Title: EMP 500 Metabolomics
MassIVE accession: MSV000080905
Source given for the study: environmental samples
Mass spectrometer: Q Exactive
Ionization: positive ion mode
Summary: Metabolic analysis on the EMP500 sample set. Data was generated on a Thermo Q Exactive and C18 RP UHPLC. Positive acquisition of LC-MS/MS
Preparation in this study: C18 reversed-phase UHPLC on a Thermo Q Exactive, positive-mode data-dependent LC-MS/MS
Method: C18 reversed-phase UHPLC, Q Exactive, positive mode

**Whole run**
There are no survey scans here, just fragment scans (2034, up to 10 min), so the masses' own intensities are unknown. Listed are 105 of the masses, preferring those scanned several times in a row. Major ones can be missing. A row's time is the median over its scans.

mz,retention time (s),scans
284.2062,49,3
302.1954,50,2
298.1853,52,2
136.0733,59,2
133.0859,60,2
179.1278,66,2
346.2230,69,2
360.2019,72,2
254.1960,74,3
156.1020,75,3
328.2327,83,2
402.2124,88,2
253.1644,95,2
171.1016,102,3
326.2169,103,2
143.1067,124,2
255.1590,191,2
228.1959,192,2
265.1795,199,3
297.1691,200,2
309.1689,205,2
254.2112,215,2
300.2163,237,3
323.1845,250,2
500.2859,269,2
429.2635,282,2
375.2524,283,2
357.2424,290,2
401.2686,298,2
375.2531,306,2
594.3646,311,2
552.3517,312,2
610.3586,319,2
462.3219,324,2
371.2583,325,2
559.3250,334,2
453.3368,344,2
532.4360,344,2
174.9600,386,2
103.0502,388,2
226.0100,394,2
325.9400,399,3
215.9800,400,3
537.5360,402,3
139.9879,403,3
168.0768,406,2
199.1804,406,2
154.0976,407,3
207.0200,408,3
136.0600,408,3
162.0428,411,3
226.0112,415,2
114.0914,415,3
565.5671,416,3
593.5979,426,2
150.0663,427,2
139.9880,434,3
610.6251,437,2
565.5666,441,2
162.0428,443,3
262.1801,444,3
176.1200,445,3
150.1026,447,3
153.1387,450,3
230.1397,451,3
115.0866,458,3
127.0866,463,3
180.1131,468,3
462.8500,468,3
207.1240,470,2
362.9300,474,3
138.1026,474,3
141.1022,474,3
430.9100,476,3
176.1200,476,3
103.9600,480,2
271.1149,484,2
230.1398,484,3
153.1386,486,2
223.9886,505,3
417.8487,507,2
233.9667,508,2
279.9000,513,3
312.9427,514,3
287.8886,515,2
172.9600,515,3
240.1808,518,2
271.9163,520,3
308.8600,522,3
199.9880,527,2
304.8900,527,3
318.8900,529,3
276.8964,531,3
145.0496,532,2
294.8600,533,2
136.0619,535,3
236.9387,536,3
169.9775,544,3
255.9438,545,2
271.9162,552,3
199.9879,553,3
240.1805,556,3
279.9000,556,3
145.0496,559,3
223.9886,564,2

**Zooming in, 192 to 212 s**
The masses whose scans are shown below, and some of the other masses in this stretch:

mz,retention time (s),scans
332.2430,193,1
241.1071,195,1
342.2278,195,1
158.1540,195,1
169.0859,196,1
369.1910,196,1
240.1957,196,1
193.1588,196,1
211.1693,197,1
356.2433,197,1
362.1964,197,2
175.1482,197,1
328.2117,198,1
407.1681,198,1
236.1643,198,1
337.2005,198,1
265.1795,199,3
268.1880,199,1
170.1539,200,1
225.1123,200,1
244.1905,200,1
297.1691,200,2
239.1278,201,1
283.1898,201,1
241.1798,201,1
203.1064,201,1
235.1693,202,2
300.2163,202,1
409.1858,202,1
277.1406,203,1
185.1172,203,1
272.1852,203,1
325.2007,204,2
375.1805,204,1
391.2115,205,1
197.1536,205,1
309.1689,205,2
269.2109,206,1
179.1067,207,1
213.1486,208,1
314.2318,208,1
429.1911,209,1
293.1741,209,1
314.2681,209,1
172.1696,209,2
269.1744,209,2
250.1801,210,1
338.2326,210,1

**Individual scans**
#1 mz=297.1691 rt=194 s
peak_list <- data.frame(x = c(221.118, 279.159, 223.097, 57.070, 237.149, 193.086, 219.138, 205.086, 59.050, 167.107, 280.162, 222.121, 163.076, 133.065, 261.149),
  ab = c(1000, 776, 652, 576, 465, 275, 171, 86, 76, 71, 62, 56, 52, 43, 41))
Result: Likely formula C16H24O5 ([M+H]+, ion C16H25O5+). Estimated probability 0.95.

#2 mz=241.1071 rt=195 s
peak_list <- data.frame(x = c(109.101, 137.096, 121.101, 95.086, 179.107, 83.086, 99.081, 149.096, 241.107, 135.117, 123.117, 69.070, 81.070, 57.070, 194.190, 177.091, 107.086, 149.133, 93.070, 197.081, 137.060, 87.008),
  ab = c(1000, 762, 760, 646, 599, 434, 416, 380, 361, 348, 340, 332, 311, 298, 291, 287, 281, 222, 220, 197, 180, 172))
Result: Losses from the precursor: CH2O2 + H2O to 177.091. Likely formula C12H16O5 ([M+H]+, ion C12H17O5+). Estimated probability 0.85.

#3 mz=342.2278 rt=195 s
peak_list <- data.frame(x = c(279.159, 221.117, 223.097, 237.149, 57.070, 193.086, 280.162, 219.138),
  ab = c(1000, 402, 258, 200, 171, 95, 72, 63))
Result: Likely formula C18H28O5 ([M+NH4]+, ion C18H32NO5+). A better scan would help confirm this. Estimated probability 0.80.

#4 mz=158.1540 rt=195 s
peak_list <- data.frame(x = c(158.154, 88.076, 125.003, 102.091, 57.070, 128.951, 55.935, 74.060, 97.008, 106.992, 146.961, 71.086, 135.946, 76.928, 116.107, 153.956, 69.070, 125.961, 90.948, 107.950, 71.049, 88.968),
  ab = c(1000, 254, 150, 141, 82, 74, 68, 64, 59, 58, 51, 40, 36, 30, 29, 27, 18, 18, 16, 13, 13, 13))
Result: Losses from the precursor: C3H6 to 116.107, C4H8 to 102.091. Likely formula C9H19NO ([M+H]+, ion C9H20NO+). A better scan would help confirm this. Estimated probability 0.92.
Ranked candidates for C9H19NO [M+H]+:
- Nonanamide, CCCCCCCCC(N)=O (0.37)
- none of these (0.63)

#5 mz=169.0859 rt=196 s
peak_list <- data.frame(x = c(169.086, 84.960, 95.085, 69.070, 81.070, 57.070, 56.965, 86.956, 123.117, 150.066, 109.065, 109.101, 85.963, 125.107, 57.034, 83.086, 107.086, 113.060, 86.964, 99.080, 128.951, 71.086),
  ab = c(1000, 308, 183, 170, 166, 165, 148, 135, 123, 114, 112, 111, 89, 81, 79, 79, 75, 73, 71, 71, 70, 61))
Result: Losses from the precursor: C2H4O2 to 109.065, C2H2O3 to 95.085, C3H2O3 to 83.086. Assigned product ions: 95.085 C7H11+, 81.070 C6H9+, 69.070 C5H9+, 57.070 C4H9+. Composition C9H13O3+; not identified further. Estimated probability 0.92.
Ranked candidates for C9H12O3 [M+H]+:
- 2-hydroxy-8-methyl-4-oxatricyclo[4.2.1.03,7]nonan-5-one, CC1C2CC3C(=O)OC(C2O)C31 (0.05)
- methylhexahydrophthalic anhydride, CC12CCCCC1C(=O)OC2=O (0.05)
- none of these (0.90)

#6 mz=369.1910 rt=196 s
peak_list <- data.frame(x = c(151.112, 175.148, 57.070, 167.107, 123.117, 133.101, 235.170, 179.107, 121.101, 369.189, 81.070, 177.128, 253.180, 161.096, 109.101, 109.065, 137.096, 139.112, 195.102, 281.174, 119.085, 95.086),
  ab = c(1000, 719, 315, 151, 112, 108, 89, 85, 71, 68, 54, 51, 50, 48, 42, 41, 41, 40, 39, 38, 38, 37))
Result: Likely formula C19H28O7 ([M+H]+, ion C19H29O7+). Estimated probability 0.86.

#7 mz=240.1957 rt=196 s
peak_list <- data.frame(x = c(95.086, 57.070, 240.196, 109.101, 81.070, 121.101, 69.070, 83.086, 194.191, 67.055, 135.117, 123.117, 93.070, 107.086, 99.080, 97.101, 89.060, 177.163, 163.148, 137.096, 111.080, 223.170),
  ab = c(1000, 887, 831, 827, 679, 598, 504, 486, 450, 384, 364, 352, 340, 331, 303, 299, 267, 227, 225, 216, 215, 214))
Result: Composition C14H26NO2+; not identified further. Estimated probability 0.99.

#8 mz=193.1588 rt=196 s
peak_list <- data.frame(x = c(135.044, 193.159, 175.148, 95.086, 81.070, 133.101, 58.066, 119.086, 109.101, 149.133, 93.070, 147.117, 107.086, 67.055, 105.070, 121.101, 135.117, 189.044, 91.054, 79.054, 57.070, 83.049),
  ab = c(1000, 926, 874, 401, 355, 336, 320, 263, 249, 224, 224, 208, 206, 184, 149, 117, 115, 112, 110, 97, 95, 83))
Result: Losses from the precursor: H2O to 175.148, C2H6O to 147.117. Composition C13H21O+; not identified further. May be an in-source fragment. Estimated probability 1.00.

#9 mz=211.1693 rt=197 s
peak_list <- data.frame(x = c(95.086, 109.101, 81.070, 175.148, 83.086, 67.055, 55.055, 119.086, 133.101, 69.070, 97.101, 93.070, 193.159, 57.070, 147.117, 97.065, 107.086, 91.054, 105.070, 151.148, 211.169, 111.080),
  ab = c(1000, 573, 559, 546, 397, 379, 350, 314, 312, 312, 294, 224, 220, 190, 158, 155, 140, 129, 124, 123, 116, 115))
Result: Losses from the precursor: H2O to 193.159, 2 H2O to 175.148, C2H4O2 to 151.148. Probably FA 13:1;O, C13H24O3, as [M+H-H2O]+. Estimated probability 0.74.

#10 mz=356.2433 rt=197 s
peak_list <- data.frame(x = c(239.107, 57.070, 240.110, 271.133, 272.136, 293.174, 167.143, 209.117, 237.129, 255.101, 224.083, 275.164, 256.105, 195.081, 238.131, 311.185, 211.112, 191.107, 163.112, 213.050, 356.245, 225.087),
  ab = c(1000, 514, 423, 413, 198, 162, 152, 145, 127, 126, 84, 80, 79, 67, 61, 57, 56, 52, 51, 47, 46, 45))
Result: Likely calcium adduct ion: CaC14H37N4O2Na+. Estimated probability 0.53.

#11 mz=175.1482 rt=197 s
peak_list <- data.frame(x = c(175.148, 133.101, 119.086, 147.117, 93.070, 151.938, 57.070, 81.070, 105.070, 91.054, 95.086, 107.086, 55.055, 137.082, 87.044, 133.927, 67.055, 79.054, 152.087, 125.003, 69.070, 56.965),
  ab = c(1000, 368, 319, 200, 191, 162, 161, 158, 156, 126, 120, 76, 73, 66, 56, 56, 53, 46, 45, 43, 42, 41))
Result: Assigned ions: 133.101 C10H13+, 119.086 C9H11+. Composition C13H19+; not identified further. May be an in-source fragment. Estimated probability 1.00.

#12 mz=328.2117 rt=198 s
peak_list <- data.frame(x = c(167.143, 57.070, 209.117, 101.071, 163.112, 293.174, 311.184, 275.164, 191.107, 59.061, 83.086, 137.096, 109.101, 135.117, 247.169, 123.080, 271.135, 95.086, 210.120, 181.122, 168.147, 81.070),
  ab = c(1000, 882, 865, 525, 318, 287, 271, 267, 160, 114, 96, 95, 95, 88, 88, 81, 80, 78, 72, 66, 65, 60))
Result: Fragment formulas: 209.117 C12H17O3+, 167.143 C11H19O+, 57.070 C4H9+. Likely formula C17H26O5 ([M+NH4]+, ion C17H30NO5+). Estimated probability 1.00.

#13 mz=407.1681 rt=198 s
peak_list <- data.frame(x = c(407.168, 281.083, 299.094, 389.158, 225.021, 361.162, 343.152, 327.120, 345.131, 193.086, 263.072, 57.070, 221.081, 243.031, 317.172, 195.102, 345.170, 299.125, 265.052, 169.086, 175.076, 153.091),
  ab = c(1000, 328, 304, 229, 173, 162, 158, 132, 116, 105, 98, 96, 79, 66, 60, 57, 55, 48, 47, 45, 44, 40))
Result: Losses from the precursor: H2O to 389.158, CH2O2 to 361.162, CH2O2 + H2O to 343.152. Fragments: 389.158 C19H26NaO7+, 361.162 C18H26NaO6+. Tentative composition C19H28NaO8+. Estimated probability 0.57.

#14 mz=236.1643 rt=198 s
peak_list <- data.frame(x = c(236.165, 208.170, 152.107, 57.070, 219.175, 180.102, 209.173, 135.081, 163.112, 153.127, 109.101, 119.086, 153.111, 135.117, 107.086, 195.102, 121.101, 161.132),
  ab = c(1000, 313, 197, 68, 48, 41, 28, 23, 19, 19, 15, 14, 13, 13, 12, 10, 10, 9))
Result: Losses from the precursor: CO to 208.170, C4H8 to 180.102. Peaks explained: 208.170 C13H22NO+, 152.107 C9H14NO+, 57.070 C4H9+. Likely formula C14H21NO2 ([M+H]+, ion C14H22NO2+). Estimated probability 0.83.

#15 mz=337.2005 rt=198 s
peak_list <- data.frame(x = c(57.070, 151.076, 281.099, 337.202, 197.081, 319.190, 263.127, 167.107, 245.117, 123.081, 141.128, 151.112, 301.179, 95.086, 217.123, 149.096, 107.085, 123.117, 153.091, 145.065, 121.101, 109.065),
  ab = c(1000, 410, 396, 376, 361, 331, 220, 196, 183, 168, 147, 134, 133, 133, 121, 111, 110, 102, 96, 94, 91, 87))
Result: Losses from the precursor: H2O to 319.190, 2 H2O to 301.179. Tentative composition C19H29O5+. Estimated probability 0.83.

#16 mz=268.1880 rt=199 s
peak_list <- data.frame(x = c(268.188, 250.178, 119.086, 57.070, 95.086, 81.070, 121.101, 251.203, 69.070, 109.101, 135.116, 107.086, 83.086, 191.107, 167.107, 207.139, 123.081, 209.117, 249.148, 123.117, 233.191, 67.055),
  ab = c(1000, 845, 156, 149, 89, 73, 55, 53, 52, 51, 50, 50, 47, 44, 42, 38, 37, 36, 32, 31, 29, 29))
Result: Losses from the precursor: H2O to 250.178. Small ions: 83.086 C6H11+, 69.070 C5H9+, 57.070 C4H9+. Formula candidates: C13H27NNaO3+ 0.28. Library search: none.

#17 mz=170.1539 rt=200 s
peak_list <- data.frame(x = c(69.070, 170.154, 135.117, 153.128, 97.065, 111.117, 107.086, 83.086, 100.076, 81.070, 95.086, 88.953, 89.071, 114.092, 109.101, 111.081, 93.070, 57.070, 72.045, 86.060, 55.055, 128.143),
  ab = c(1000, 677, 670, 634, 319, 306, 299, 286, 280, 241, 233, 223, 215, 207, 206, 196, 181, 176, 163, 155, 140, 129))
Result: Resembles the [M+H-H2O]+ spectrum of 3-Hydroxydecanoic acid (CCCCCCCC(O)CC(=O)O, m/z 171.1380); the precursor differs by +HN -O. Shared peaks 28, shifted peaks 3. That gives C10H20NO+. Likely change: O replaced by NH (such as acid to amide). Treat the relationship as a lead only.

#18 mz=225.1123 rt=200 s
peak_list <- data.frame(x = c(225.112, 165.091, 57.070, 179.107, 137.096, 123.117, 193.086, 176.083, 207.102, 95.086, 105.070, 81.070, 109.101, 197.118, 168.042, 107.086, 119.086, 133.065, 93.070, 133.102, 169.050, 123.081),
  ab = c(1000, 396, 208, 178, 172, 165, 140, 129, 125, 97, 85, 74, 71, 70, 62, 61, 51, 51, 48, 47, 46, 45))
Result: Assigned ions: 179.107 C11H15O2+, 165.091 C10H13O2+, 57.070 C4H9+. Composition C12H17O4+; not identified further. Estimated probability 0.99.

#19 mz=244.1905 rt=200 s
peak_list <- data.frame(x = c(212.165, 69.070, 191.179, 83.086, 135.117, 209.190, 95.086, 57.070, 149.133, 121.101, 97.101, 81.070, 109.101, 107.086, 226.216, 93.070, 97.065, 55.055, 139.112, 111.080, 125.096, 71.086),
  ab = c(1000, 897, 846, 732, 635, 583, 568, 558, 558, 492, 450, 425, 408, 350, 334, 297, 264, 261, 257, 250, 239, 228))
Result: Likely formula C13H25NO3 ([M+H]+, ion C13H26NO3+). Estimated probability 0.93.

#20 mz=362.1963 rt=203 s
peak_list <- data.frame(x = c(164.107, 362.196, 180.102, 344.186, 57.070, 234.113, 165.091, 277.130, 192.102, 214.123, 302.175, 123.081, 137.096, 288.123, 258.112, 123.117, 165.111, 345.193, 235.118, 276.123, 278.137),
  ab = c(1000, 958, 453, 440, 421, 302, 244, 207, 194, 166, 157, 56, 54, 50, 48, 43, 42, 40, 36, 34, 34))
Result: Likely formula C20H27NO5 ([M+H]+, ion C20H28NO5+). Estimated probability 0.95.

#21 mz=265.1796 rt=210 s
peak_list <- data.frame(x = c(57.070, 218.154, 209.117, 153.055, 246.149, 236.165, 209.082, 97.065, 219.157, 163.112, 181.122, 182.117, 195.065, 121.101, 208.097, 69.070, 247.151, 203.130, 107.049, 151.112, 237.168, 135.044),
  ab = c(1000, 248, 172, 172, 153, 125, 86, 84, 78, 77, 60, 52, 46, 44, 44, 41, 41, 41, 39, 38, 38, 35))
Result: Losses from the precursor: C4H8 to 209.117. Likely formula C16H24O3 ([M+H]+, ion C16H25O3+). Estimated probability 0.74.

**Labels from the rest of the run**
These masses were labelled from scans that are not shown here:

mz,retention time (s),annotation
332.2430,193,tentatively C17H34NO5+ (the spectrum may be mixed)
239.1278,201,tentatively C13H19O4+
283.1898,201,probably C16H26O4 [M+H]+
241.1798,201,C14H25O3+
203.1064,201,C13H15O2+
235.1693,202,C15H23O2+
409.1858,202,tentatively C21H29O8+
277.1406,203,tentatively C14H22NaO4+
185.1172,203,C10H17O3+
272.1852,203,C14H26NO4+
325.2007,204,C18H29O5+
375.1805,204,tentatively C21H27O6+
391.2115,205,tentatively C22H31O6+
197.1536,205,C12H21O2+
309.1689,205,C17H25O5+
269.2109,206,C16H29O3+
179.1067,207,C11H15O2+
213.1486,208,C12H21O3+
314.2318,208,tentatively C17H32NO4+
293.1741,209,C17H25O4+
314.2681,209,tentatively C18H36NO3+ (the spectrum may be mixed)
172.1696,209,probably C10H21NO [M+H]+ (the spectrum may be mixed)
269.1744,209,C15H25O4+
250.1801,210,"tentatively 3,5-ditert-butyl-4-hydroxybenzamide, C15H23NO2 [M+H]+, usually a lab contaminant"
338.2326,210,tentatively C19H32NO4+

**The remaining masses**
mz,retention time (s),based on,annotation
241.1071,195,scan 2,probably C12H16O5 [M+H]+
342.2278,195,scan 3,probably C18H28O5 [M+NH4]+
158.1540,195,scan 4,probably C9H19NO [M+H]+
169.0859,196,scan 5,C9H13O3+
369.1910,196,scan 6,probably C19H28O7 [M+H]+
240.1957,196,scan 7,C14H26NO2+
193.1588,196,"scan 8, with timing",probably [M+H-2H2O]+ of the molecule that gives 211.1693 (likely FA 13:1;O)
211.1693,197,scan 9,"likely FA 13:1;O, C13H24O3 [M+H-H2O]+"
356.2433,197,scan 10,probably a calcium adduct ion
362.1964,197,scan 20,probably C20H27NO5 [M+H]+
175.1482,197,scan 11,C13H19+
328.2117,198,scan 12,probably C17H26O5 [M+NH4]+
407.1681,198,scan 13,tentatively C19H28NaO8+
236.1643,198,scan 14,probably C14H21NO2 [M+H]+
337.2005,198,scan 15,tentatively C19H29O5+
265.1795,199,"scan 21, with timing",probably [M+H-H2O]+ of the molecule that gives 283.1898 (C16H26O4)
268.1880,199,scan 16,not assigned
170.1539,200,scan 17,C10H20NO+
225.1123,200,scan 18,C12H17O4+
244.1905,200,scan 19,probably C13H25NO3 [M+H]+
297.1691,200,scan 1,probably C16H24O5 [M+H]+
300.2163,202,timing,probably [M+NH4]+ of the molecule that gives 283.1898 (C16H26O4)
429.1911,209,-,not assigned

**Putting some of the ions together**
- At 197 s, 2 masses probably come from one molecule, likely FA 13:1;O (C13H24O3): 211.1693 [M+H-H2O]+ and 193.1588 [M+H-2H2O]+.
- At 201 s, 3 masses probably come from one molecule, C16H26O4: 283.1898 [M+H]+, 300.2163 [M+NH4]+ and 265.1795 [M+H-H2O]+.